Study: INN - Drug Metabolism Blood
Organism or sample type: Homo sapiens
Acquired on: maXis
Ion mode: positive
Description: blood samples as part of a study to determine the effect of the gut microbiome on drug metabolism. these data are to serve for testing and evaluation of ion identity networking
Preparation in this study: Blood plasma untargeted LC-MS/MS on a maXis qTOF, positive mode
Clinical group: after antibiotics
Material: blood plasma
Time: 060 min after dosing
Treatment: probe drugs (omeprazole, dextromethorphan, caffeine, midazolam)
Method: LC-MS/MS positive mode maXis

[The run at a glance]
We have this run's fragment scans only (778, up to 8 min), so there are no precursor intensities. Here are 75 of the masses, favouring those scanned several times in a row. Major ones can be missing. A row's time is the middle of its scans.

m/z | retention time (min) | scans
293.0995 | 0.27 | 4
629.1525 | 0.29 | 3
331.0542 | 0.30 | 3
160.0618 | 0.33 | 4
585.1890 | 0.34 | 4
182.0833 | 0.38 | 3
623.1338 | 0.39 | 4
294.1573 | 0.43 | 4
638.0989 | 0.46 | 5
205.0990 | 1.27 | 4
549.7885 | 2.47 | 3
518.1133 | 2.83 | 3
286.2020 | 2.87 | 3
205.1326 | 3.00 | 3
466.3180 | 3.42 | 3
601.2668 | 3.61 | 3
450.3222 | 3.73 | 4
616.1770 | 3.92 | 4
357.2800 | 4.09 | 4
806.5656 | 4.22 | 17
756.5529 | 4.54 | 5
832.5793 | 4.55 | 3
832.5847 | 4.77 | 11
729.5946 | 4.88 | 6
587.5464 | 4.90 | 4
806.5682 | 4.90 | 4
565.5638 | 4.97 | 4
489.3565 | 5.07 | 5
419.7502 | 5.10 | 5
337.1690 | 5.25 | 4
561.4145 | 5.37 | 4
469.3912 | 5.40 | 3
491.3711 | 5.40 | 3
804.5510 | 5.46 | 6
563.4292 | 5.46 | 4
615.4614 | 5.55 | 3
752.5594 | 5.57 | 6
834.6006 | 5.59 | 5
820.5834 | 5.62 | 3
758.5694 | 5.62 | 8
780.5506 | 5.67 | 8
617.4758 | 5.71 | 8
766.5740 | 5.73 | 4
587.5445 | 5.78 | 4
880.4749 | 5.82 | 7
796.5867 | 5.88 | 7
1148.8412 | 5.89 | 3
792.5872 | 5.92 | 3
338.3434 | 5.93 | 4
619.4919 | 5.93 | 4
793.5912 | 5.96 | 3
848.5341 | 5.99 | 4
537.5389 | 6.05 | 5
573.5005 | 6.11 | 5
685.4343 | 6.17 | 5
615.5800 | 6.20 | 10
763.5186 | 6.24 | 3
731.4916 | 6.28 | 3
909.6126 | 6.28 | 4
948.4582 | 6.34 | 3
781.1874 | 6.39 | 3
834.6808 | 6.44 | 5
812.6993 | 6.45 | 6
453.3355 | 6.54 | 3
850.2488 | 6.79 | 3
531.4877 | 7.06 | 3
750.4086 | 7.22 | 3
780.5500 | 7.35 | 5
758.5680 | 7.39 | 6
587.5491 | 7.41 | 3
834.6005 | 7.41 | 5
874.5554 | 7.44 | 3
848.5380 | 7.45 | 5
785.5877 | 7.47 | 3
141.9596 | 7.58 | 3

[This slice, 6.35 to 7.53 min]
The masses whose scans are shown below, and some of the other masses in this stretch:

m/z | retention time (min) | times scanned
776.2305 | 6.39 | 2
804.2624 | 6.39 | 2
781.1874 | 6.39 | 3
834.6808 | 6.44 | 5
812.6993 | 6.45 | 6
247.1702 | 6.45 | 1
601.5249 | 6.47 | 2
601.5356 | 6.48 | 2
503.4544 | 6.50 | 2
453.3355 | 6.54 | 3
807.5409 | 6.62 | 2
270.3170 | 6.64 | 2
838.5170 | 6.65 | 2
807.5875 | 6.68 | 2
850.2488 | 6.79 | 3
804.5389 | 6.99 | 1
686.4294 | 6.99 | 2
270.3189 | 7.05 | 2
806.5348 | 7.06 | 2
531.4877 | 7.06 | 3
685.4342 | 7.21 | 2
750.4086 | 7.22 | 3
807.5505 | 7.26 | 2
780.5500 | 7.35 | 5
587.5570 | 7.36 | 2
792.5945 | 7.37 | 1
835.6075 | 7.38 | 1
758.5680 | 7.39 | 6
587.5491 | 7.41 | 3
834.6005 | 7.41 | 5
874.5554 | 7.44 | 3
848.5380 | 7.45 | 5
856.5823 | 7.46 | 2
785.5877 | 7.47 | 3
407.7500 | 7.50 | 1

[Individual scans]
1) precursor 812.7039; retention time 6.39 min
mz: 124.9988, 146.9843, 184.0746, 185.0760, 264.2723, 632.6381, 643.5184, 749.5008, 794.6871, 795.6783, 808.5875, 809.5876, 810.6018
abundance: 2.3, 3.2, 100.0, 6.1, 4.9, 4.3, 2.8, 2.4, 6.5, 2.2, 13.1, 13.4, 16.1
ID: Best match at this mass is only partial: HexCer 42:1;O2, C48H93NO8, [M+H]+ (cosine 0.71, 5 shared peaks). No formula scored well.

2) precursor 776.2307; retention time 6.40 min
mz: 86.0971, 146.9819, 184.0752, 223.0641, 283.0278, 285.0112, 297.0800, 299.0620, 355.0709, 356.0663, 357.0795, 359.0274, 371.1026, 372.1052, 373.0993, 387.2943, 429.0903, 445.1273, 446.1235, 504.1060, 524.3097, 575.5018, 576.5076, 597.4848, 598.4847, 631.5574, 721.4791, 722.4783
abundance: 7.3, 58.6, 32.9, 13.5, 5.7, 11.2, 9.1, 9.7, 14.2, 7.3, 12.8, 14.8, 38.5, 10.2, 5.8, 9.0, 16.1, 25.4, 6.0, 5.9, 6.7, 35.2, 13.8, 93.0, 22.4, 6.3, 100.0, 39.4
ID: Reads as siloxane background ion. This scan alone may not settle the call.

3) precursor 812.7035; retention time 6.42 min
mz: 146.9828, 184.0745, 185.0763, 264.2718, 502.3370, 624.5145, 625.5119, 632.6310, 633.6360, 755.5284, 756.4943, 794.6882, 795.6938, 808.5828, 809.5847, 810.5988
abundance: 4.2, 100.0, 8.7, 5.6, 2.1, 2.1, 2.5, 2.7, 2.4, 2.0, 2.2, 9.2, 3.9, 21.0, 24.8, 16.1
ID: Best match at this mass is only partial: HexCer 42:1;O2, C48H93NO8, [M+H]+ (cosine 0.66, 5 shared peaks). No formula scored well.

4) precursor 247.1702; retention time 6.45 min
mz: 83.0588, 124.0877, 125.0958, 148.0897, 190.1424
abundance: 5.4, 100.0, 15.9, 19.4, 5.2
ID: Tentative composition C16H23O2+. This scan alone may not settle the call.
Assigned peaks: 125.0958 C8H13O+

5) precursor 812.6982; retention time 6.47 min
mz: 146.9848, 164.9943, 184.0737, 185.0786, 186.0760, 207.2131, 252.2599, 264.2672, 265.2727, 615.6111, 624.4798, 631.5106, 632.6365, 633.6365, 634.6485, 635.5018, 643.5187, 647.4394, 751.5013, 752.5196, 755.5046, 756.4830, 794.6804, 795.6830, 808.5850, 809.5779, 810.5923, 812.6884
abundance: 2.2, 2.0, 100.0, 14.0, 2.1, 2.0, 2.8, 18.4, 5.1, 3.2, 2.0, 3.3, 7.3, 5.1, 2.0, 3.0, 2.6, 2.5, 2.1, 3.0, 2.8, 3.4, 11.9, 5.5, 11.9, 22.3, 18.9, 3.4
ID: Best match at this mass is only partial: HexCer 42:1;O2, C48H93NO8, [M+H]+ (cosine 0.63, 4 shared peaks). No formula scored well. Neutral losses: H2O to 794.6804.

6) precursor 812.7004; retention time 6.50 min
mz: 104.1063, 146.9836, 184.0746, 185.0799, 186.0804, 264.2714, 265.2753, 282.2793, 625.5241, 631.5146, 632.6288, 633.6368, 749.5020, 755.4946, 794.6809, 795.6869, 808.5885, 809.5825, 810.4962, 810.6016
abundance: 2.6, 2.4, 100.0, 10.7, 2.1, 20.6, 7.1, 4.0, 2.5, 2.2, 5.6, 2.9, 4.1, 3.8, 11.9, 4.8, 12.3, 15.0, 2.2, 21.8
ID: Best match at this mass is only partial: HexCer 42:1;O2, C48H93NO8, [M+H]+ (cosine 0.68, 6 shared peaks). No formula scored well.

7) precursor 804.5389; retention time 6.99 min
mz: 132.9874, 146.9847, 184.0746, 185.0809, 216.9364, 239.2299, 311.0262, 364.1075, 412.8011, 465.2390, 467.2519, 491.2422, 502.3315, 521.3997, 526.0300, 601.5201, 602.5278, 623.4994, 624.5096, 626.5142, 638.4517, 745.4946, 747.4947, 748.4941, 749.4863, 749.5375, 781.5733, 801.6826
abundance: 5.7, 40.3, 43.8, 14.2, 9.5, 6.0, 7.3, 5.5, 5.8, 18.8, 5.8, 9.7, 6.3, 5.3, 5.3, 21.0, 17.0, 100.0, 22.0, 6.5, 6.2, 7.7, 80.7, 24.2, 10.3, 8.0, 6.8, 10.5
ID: Tentative composition C42H79NO11P+.
Assigned peaks: 749.5375 C40H78O10P+; 745.4946 C40H74O10P+; 602.5278 C35H73NO4P+; 601.5201 C39H69O4+; 491.2422 C23H40O9P+; 364.1075 C21H19NO3P+; 146.9847 C4H4O4P+

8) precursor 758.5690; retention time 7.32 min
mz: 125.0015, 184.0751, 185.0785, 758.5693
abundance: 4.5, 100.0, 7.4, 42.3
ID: Level 3: PC 34:2 | C42H80NO8P | [M+H]+. Sum composition; the individual chains are not resolved.
Assigned peaks: 758.5693 precursor; 125.0015 C2H6O4P+

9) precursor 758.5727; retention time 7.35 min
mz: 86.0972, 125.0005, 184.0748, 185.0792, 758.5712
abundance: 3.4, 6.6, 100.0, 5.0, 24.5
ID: Ion C42H81NO8P+, likely [M+H]+ of C42H80NO8P; structure open.
Assigned peaks: 758.5712 precursor; 125.0005 C2H6O4P+

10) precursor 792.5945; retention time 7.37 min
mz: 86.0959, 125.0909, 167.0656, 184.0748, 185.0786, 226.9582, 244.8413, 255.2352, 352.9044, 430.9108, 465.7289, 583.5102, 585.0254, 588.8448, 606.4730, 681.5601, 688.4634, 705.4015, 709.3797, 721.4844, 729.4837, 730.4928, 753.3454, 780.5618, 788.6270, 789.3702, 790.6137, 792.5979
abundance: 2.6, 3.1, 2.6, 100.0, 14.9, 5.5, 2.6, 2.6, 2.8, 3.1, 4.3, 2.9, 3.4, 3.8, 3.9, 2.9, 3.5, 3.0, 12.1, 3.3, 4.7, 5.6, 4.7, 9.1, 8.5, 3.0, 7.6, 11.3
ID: Lipid: PC O-38:6 (C46H82NO7P, [M+H]+). Sum composition; the individual chains are not resolved.

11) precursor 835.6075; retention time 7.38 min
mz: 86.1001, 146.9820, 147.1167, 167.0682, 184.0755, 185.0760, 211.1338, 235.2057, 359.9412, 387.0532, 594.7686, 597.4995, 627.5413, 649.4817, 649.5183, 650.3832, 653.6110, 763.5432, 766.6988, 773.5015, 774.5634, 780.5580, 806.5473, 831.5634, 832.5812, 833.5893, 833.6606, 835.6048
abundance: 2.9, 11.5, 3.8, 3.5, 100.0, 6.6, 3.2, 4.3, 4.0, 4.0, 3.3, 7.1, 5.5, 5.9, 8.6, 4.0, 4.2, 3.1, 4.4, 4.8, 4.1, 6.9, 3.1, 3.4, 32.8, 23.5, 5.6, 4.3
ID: Tentatively the lipid PC 40:6 (C48H84NO8P, [M+H]+). What was isolated is the M+1 isotope of that ion.

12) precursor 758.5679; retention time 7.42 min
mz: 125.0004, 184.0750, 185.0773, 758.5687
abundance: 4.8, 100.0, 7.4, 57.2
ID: phosphatidylcholine; PC 34:2; C42H80NO8P; [M+H]+. Sum composition; the individual chains are not resolved.
Assigned peaks: 758.5687 precursor; 125.0004 C2H6O4P+

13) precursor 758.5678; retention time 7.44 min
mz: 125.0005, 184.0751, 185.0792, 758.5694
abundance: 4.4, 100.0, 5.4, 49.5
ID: PC 34:2, C42H80NO8P, [M+H]+; phosphatidylcholine by its class-specific fragments. Sum composition; the individual chains are not resolved.
Assigned peaks: 758.5694 precursor; 125.0005 C2H6O4P+

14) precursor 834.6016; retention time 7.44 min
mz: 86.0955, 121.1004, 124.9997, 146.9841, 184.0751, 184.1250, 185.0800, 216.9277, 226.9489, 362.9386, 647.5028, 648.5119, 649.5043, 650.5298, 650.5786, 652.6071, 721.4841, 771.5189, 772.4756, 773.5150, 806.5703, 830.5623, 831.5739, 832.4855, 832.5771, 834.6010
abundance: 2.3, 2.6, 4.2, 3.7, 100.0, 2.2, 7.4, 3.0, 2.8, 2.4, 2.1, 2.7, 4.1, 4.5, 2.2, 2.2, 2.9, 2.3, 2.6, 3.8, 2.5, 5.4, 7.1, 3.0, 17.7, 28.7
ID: [M+H]+ of PC 40:6, C48H84NO8P.
Assigned peaks: 834.6010 precursor; 124.9997 C2H6O4P+

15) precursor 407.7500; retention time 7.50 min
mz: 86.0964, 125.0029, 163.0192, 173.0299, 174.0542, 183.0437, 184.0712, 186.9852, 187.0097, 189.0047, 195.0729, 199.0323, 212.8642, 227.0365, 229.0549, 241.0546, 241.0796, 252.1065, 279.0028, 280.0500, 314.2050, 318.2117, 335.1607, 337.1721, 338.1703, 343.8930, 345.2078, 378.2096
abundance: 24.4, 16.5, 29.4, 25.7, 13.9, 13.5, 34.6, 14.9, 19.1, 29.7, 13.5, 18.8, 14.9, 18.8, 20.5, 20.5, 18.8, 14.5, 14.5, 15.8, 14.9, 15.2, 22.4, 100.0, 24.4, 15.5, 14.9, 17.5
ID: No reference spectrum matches. No formula scored well. Fragments with one fitting formula: 86.0964 C5H12N+.

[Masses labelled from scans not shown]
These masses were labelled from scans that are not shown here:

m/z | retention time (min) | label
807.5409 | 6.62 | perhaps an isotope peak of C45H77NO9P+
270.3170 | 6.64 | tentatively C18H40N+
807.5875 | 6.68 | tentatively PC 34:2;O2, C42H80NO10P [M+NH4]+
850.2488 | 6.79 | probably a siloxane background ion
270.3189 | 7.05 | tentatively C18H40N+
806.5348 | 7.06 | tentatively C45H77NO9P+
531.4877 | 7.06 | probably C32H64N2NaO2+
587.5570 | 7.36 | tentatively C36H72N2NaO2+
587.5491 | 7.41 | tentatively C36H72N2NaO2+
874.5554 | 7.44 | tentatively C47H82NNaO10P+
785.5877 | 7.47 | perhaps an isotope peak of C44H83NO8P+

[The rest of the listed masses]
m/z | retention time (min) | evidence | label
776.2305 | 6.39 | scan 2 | probably a siloxane background ion
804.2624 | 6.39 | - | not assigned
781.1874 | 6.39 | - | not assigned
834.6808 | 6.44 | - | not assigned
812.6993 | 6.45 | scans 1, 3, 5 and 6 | not assigned
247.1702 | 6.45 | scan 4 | tentatively C16H23O2+
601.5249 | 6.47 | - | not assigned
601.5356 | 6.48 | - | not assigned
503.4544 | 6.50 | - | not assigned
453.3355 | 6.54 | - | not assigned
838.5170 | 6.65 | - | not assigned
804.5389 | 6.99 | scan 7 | tentatively C42H79NO11P+
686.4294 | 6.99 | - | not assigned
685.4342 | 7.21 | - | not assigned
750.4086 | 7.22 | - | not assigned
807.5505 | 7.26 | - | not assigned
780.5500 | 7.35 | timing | probably [M+Na]+ of the molecule that gives 758.5680 (PC 34:2)
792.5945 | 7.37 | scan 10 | PC O-38:6, C46H82NO7P [M+H]+
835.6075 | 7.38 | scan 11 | perhaps an isotope peak of C48H85NO8P+
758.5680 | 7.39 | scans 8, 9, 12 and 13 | PC 34:2, C42H80NO8P [M+H]+
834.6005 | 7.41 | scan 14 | PC 40:6, C48H84NO8P [M+H]+
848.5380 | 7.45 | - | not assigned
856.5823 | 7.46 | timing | probably [M+Na]+ of the molecule that gives 834.6005 (PC 40:6)
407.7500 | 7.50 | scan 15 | not assigned

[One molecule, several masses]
- At 7.39 min, 2 masses probably come from one molecule, PC 34:2 (C42H80NO8P): 758.5680 [M+H]+ and 780.5500 [M+Na]+.
- At 7.41 min, 2 masses probably come from one molecule, PC 40:6 (C48H84NO8P): 834.6005 [M+H]+ and 856.5823 [M+Na]+.